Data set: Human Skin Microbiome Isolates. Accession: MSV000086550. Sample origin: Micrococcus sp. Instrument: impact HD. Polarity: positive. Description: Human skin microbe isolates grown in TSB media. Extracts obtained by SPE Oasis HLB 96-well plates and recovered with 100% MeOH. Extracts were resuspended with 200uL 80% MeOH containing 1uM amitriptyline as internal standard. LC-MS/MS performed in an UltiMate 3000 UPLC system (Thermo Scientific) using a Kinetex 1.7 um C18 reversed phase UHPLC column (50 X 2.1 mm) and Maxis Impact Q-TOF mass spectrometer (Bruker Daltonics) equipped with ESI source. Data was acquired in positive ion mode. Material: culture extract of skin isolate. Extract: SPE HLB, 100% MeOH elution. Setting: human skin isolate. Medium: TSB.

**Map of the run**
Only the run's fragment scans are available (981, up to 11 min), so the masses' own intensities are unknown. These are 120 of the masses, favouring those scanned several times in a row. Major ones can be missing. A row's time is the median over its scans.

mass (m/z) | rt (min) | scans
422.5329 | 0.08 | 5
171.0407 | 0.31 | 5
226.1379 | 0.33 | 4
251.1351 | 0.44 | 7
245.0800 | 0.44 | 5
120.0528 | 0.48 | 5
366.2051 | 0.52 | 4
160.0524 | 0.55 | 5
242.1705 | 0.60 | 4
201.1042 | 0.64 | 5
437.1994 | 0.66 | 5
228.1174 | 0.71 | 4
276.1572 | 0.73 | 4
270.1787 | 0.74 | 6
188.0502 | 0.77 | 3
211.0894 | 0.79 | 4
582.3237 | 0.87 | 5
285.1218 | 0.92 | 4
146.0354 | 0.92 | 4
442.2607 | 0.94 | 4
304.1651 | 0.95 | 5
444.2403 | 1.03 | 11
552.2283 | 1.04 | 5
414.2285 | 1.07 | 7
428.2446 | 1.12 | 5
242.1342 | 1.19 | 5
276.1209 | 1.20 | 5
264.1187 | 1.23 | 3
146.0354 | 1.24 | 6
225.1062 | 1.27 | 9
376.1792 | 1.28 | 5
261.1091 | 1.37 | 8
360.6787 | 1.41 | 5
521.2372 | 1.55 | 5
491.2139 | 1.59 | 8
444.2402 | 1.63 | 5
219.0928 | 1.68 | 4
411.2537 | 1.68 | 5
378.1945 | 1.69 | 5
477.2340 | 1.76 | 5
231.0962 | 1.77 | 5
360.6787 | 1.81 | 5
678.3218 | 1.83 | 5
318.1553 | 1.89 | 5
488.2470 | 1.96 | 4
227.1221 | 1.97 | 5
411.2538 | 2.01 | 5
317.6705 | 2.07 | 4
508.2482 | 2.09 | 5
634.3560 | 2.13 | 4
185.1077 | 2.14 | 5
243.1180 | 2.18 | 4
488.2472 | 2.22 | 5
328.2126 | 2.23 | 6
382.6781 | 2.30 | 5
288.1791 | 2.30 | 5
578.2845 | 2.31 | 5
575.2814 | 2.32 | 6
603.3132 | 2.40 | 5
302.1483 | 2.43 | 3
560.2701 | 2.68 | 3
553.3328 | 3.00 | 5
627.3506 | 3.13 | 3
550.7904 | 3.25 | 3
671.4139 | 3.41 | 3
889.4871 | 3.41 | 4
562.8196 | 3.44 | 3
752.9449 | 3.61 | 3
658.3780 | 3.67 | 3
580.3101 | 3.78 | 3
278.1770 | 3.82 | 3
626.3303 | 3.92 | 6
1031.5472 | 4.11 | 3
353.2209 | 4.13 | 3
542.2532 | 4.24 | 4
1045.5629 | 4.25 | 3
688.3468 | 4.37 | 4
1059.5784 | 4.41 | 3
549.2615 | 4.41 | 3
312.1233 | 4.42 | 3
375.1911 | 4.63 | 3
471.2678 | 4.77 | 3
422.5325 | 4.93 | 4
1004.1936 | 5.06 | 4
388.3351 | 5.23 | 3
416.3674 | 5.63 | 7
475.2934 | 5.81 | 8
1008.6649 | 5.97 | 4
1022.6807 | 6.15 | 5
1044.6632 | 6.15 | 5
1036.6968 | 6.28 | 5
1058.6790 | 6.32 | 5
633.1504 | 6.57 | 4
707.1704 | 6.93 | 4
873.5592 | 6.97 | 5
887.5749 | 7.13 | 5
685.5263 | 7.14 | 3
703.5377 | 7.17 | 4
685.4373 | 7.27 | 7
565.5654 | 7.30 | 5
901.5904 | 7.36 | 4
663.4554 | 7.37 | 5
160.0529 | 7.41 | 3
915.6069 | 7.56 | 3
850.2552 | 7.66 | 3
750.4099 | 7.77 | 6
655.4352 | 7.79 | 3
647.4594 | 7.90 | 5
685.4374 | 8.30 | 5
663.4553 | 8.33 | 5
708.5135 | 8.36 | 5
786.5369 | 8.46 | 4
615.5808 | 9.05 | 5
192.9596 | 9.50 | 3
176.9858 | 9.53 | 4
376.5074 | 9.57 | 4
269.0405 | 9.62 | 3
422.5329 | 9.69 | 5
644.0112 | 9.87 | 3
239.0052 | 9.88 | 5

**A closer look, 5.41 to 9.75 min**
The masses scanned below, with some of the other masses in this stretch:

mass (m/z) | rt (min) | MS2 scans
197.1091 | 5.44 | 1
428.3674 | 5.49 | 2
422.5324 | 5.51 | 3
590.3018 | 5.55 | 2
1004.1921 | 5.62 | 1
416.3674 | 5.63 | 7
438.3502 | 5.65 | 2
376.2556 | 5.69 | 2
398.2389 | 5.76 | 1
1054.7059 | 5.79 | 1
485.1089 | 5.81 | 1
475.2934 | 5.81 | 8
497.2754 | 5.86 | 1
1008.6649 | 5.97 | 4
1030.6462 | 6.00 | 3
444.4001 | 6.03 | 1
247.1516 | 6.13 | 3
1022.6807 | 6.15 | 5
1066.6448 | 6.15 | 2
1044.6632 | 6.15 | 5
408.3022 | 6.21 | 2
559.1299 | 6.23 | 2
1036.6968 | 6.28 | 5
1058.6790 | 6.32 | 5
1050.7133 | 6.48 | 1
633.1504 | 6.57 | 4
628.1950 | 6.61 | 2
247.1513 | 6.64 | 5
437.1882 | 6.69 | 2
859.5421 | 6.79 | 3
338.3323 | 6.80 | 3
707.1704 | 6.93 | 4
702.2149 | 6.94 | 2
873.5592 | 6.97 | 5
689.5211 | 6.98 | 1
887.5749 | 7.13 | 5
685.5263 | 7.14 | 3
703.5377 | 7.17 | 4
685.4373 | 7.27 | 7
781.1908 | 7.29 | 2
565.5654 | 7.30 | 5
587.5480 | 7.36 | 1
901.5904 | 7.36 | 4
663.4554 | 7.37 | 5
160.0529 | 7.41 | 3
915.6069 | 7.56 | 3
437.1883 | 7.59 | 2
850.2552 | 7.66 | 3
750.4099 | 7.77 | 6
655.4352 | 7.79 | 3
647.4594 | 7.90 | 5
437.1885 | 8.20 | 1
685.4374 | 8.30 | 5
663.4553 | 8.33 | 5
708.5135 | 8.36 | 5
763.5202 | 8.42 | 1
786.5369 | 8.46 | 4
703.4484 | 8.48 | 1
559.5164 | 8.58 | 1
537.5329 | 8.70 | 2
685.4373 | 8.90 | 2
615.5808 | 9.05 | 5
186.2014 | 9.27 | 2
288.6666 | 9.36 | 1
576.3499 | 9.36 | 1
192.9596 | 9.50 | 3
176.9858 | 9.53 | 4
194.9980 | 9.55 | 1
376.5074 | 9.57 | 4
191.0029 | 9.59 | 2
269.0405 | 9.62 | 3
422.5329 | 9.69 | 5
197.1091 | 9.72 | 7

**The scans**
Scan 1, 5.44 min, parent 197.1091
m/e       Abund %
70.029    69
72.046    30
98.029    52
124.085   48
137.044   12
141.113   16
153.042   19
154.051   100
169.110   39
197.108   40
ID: No confident match or formula.

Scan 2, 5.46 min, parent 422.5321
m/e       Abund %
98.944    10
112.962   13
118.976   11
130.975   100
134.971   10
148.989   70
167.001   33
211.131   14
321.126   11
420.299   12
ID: Likely inorganic or metal-containing ion. Estimated probability 0.80.

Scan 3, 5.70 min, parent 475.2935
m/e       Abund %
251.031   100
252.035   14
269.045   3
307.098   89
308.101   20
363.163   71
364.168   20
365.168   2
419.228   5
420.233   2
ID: Best ion formula, uncertain: C26H35N8O+. This ion alone may not settle the call. Much of the strong signal is not assigned to this ion.

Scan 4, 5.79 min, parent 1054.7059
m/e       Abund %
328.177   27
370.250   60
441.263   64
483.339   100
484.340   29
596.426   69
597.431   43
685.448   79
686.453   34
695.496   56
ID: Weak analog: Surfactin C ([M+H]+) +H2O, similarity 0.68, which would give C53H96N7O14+.

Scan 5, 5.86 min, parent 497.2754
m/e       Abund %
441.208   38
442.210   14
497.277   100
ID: Best ion formula, uncertain: C27H37N4O5+. This scan alone may not settle the call.

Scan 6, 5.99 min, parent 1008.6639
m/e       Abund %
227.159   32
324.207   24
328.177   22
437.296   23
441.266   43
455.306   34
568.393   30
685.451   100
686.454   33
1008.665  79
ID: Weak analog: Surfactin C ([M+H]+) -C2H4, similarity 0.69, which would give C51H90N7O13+.

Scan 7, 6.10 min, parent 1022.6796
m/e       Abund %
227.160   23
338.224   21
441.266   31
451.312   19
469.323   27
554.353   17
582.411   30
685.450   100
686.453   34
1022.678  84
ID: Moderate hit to Surfactin B, CC(C)CCCCCCCCC1CC(=O)NC(CCC(=O)O)C(=O)NC(CC(C)C)C(=O)NC(CC(C)C)C(=O)NC(C(C)C)C(=O)NC(CC(=O)O)C(=O)NC(CC(C)C)C(=O)NC(CC(C)C)C(=O)O1; C52H91N7O13 as [M+H]+. The formula is firmer than the structure. Branching and double-bond position are not determined by this spectrum.
Peak formulas, by exact mass:
m/z 469.323 C20H45N4O8+
m/z 1022.678 C52H92N7O13+ precursor

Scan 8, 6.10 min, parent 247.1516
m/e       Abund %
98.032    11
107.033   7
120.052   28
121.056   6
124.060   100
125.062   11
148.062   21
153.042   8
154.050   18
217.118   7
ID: No confident match or formula.

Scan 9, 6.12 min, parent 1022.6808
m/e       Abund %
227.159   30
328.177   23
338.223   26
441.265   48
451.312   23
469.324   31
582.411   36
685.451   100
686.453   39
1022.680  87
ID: Best ion formula, uncertain: C52H92N7O13+. The call may need more than this one scan. Estimated probability 0.56.
Candidates for C52H91N7O13 [M+H]+, with the chance of each:
Surfactin B, CC(C)CCCCCCCCC1CC(=O)NC(CCC(=O)O)C(=O)NC(CC(C)C)C(=O)NC(CC(C)C)C(=O)NC(C(C)C)C(=O)NC(CC(=O)O)C(=O)NC(CC(C)C)C(=O)NC(CC(C)C)C(=O)O1, p=0.11
CCC(C)C1NC(=O)C(CC(C)C)NC(=O)C(CC(=O)O)NC(=O)C(C(C)C)NC(=O)C(CC(C)C)NC(=O)C(CC(C)C)NC(=O)C(CCC(=O)O)NC(=O)CC(CCCCCCCCC(C)C)OC1=O, p=0.07
Surfactin, CCCCCCCCCCCC1CC(=O)NC(CCC(=O)O)C(=O)NC(CC(C)C)C(=O)NC(CC(C)C)C(=O)NC(C(C)C)C(=O)NC(CC(=O)O)C(=O)NC(CC(C)C)C(=O)NC(CC(C)C)C(=O)O1, p=0.03
other, p=0.79
Peak formulas, by exact mass:
m/z 328.177 C17H22N5O2+
m/z 338.223 C21H28N3O+
m/z 469.324 C20H45N4O8+
m/z 1022.680 C52H92N7O13+ precursor

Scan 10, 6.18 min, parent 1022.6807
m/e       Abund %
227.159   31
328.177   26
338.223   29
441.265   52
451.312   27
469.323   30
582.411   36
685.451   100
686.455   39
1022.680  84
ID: Best ion formula, uncertain: C52H92N7O13+. The call may need more than this one scan. Estimated probability 0.53.
Candidates for C52H91N7O13 [M+H]+, with the chance of each:
Surfactin B, CC(C)CCCCCCCCC1CC(=O)NC(CCC(=O)O)C(=O)NC(CC(C)C)C(=O)NC(CC(C)C)C(=O)NC(C(C)C)C(=O)NC(CC(=O)O)C(=O)NC(CC(C)C)C(=O)NC(CC(C)C)C(=O)O1, p=0.09
CCC(C)C1NC(=O)C(CC(C)C)NC(=O)C(CC(=O)O)NC(=O)C(C(C)C)NC(=O)C(CC(C)C)NC(=O)C(CC(C)C)NC(=O)C(CCC(=O)O)NC(=O)CC(CCCCCCCCC(C)C)OC1=O, p=0.06
Surfactin, CCCCCCCCCCCC1CC(=O)NC(CCC(=O)O)C(=O)NC(CC(C)C)C(=O)NC(CC(C)C)C(=O)NC(C(C)C)C(=O)NC(CC(=O)O)C(=O)NC(CC(C)C)C(=O)NC(CC(C)C)C(=O)O1, p=0.03
other, p=0.82
Peak formulas, by exact mass:
m/z 328.177 C17H22N5O2+
m/z 338.223 C21H28N3O+
m/z 469.323 C20H45N4O8+
m/z 1022.680 C52H92N7O13+ precursor

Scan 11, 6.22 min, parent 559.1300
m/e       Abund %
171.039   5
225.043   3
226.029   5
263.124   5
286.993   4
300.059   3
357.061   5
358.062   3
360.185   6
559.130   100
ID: Best ion formula, uncertain: C26H25ClN6NaO3S+. This scan alone may not settle the call. Estimated probability 0.69.
Candidates for C26H25ClN6O3S [M+Na]+, with the chance of each:
N#CCCN(C1CCCC1)S(=O)(=O)c1ccc(Nc2ncc3c(n2)-c2ccc(Cl)cc2NC(=O)C3)cc1, p=0.08
[C-]#[N+]CCN(C1CCCC1)S(=O)(=O)c1ccc(Nc2ncc3c(n2)-c2ccc(Cl)cc2NC(=O)C3)cc1, p=0.03
other, p=0.89

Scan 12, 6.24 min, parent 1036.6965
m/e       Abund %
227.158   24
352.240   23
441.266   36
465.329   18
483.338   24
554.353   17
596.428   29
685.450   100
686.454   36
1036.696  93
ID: Level 3: C53H93N7O13 | [M+H]+ | Surfactin C or isomer | CC(C)CCCCCCCCCC1CC(=O)NC(CCC(=O)O)C(=O)NC(CC(C)C)C(=O)NC(CC(C)C)C(=O)NC(C(C)C)C(=O)NC(CC(=O)O)C(=O)NC(CC(C)C)C(=O)NC(CC(C)C)C(=O)O1 Chain, branch and double-bond positions are not determined.
Peak formulas, by exact mass:
m/z 465.329 C21H45N4O7+
m/z 1036.696 C53H94N7O13+ precursor

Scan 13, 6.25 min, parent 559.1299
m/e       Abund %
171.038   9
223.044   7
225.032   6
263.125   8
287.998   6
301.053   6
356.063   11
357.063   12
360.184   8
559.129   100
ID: Best ion formula, uncertain: C26H25ClN6NaO3S+. This scan alone may not settle the call. Estimated probability 0.69.
Candidates for C26H25ClN6O3S [M+Na]+, with the chance of each:
N#CCCN(C1CCCC1)S(=O)(=O)c1ccc(Nc2ncc3c(n2)-c2ccc(Cl)cc2NC(=O)C3)cc1, p=0.08
[C-]#[N+]CCN(C1CCCC1)S(=O)(=O)c1ccc(Nc2ncc3c(n2)-c2ccc(Cl)cc2NC(=O)C3)cc1, p=0.03
other, p=0.89
Peak formulas, by exact mass:
m/z 360.184 C23H24N2O2+•
m/z 559.129 C26H25ClN6NaO3S+ precursor

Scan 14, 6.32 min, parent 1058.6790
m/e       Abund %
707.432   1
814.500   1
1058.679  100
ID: Comes out with scan 12, and the two masses fit one molecule, C53H93N7O13, as [M+H]+ there and [M+Na]+ here. That would make the ion C53H93N7NaO13+.
Candidates for C53H93N7O13 [M+Na]+, with the chance of each:
Surfactin C, CC(C)CCCCCCCCCC1CC(O)=NC(CCC(=O)O)C(O)=NC(CC(C)C)C(O)=NC(CC(C)C)C(O)=NC(C(C)C)C(O)=NC(CC(=O)O)C(O)=NC(CC(C)C)C(O)=NC(CC(C)C)C(=O)O1, p=0.11
other, p=0.89

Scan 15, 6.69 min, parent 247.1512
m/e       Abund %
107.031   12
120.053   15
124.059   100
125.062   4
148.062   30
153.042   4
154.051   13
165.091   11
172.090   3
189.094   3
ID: Unassigned.

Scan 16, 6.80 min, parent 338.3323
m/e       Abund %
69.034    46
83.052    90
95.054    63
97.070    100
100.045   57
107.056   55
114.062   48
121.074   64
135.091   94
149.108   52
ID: By mass alone: 69.034 C4H5O+.

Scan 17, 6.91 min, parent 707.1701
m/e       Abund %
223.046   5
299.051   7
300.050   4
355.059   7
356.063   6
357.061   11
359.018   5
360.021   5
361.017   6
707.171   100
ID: Formula candidates: C30H35N4O12S2+ 0.13.

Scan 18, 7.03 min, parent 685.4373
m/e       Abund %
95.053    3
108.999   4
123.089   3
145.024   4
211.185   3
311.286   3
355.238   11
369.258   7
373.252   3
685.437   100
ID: Best ion formula, uncertain: C37H67O7P2+. This scan alone may not settle the call.

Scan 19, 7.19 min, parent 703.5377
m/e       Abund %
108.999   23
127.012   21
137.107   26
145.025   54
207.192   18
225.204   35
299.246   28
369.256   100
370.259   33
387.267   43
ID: By mass alone: 137.107 C8H13N2+.

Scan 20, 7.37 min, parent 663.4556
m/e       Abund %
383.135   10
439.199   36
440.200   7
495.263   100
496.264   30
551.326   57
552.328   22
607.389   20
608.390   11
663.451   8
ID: Composition C42H64O4P+; not identified further. This scan alone may not settle the call.

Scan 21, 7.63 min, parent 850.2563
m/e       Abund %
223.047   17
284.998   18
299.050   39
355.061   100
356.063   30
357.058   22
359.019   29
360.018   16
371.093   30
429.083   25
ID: Best ion formula, uncertain: C42H44NO18+. This ion alone may not settle the call. Estimated probability 0.78.
Peak formulas, by exact mass:
m/z 223.047 C10H9NO5+•
m/z 429.083 C21H17O10+

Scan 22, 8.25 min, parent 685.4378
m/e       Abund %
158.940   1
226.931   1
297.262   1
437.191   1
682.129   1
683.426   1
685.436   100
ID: Composition C42H63NaO4P+; not identified further. This ion alone may not settle the call.

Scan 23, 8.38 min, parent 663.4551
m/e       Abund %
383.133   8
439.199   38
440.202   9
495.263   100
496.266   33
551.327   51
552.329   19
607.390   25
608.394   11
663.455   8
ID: Level 2: Tris(2,4-di-tert-butylphenyl)phosphate | C42H63O4P | [M+H]+ | CC(C)(C)c1ccc(OP(=O)(Oc2ccc(C(C)(C)C)cc2C(C)(C)C)Oc2ccc(C(C)(C)C)cc2C(C)(C)C)c(C(C)(C)C)c1.
Peak formulas, by exact mass:
m/z 551.327 C34H48O4P+
m/z 607.390 C38H56O4P+
m/z 663.455 C42H64O4P+ precursor

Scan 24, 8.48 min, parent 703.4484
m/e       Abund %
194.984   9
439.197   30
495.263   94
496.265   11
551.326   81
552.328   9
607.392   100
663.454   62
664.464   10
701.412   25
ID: Best ion formula, uncertain: C42H65NaO5P+. Estimated probability 0.87.
Peak formulas, by exact mass:
m/z 495.263 C28H41NaO4P+
m/z 551.326 C32H49NaO4P+
m/z 607.392 C38H56O4P+
m/z 663.454 C42H64O4P+

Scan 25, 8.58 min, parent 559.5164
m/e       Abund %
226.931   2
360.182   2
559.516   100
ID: Likely inorganic or metal-containing ion. This scan alone may not settle the call. Estimated probability 0.78.

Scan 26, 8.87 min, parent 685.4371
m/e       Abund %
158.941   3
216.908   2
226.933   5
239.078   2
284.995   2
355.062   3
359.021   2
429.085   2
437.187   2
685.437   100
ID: Composition C42H63NaO4P+; not identified further. This ion alone may not settle the call.

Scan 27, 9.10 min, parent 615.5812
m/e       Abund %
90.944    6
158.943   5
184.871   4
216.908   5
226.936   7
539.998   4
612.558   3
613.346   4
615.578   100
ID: Likely inorganic or metal-containing ion. Estimated probability 0.80.

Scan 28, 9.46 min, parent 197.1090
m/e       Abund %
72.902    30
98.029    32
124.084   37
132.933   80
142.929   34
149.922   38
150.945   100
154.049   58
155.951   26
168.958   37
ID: Likely inorganic or metal-containing ion. Estimated probability 0.80.

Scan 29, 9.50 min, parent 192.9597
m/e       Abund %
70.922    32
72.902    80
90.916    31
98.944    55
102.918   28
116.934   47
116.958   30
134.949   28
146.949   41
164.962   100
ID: Likely inorganic or metal-containing ion. Estimated probability 0.80.

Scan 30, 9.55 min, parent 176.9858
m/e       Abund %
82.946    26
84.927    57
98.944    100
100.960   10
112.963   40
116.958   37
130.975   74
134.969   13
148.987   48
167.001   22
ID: Likely inorganic or metal-containing ion. Estimated probability 0.80.

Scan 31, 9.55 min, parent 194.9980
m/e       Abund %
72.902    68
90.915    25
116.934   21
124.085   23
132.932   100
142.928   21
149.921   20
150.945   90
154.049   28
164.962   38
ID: Likely inorganic or metal-containing ion. Estimated probability 0.80.

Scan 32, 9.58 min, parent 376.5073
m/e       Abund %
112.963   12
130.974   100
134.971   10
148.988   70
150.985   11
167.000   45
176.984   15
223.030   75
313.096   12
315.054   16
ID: Likely inorganic or metal-containing ion. This scan alone may not settle the call. Estimated probability 0.78.

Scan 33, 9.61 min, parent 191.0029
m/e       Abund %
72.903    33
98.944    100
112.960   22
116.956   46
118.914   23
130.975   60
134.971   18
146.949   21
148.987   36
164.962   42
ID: Likely inorganic or metal-containing ion. Estimated probability 0.80.

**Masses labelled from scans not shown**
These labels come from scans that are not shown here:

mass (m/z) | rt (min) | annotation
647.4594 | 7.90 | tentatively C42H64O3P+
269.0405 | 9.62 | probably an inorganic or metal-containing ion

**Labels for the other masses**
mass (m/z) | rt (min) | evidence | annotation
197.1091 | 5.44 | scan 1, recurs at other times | not assigned (perhaps background, or a peak's tail)
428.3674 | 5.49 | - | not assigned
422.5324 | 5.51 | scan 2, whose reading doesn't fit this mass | not assigned
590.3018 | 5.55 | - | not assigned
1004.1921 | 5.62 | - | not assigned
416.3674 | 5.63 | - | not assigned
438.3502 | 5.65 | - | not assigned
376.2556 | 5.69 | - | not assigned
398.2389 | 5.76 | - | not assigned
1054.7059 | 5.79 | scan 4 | not assigned
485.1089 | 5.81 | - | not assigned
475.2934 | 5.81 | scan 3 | tentatively C26H35N8O+ (the spectrum may be mixed)
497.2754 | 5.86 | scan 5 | tentatively C27H37N4O5+
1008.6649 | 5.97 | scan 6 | not assigned
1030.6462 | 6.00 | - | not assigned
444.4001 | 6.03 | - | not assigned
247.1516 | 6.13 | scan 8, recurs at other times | not assigned (perhaps background, or a peak's tail)
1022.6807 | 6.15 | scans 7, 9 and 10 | tentatively Surfactin B or an isomer, C52H91N7O13 [M+H]+
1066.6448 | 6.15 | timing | probably [M+2Na-H]+ of the molecule that gives 1022.6807 (tentatively Surfactin B or an isomer)
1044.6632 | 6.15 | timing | probably [M+Na]+ of the molecule that gives 1022.6807 (tentatively Surfactin B or an isomer)
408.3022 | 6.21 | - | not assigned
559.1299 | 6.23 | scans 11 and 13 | tentatively C26H25ClN6NaO3S+
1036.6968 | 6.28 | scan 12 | tentatively Surfactin C or an isomer, C53H93N7O13 [M+H]+
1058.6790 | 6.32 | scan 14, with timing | probably [M+Na]+ of the molecule that gives 1036.6968 (tentatively Surfactin C or an isomer)
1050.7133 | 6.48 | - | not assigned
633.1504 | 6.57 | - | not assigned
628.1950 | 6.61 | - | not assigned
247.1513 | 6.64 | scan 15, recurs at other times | not assigned (perhaps background, or a peak's tail)
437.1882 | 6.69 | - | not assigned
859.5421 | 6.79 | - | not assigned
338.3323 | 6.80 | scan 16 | not assigned
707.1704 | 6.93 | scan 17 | not assigned
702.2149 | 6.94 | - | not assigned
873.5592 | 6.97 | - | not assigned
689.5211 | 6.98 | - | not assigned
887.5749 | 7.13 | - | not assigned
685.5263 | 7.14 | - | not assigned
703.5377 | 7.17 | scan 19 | not assigned
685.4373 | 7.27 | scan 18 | tentatively C37H67O7P2+
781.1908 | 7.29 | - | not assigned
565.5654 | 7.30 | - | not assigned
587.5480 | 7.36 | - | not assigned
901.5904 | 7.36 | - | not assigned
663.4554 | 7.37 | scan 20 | probably C42H64O4P+
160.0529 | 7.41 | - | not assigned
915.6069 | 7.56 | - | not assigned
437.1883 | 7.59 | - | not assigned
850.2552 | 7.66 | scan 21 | tentatively C42H44NO18+
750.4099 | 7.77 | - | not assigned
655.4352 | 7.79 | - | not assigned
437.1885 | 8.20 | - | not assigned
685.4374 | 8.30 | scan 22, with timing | probably [M+Na]+ of the molecule that gives 663.4553 (putatively Tris(2,4-di-tert-butylphenyl)phosphate), usually a lab contaminant
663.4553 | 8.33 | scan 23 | putatively Tris(2,4-di-tert-butylphenyl)phosphate, C42H63O4P [M+H]+, usually a lab contaminant
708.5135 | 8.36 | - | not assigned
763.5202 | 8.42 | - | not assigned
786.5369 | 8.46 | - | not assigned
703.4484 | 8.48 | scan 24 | tentatively C42H65NaO5P+
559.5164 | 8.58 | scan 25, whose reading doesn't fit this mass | not assigned
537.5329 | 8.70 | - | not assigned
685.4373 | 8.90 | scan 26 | probably C42H63NaO4P+
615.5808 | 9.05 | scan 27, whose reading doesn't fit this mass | not assigned
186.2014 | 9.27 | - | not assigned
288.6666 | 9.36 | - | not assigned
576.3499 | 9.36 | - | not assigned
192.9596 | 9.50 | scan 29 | probably an inorganic or metal-containing ion
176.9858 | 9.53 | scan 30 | probably an inorganic or metal-containing ion
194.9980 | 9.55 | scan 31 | probably an inorganic or metal-containing ion
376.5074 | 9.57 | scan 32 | probably an inorganic or metal-containing ion
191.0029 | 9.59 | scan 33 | probably an inorganic or metal-containing ion
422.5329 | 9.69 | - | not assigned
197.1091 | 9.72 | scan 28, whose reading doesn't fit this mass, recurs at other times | not assigned (perhaps background, or a peak's tail)

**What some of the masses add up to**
- At 6.15 min, 3 masses probably come from one molecule, tentatively Surfactin B or an isomer (C52H91N7O13): 1022.6807 [M+H]+, 1044.6632 [M+Na]+ and 1066.6448 [M+2Na-H]+.
- At 6.28 min, 2 masses probably come from one molecule, tentatively Surfactin C or an isomer (C53H93N7O13): 1036.6968 [M+H]+ and 1058.6790 [M+Na]+.
- At 8.33 min, 2 masses probably come from one molecule, putatively Tris(2,4-di-tert-butylphenyl)phosphate (C42H63O4P), usually a lab contaminant: 663.4553 [M+H]+ and 685.4374 [M+Na]+.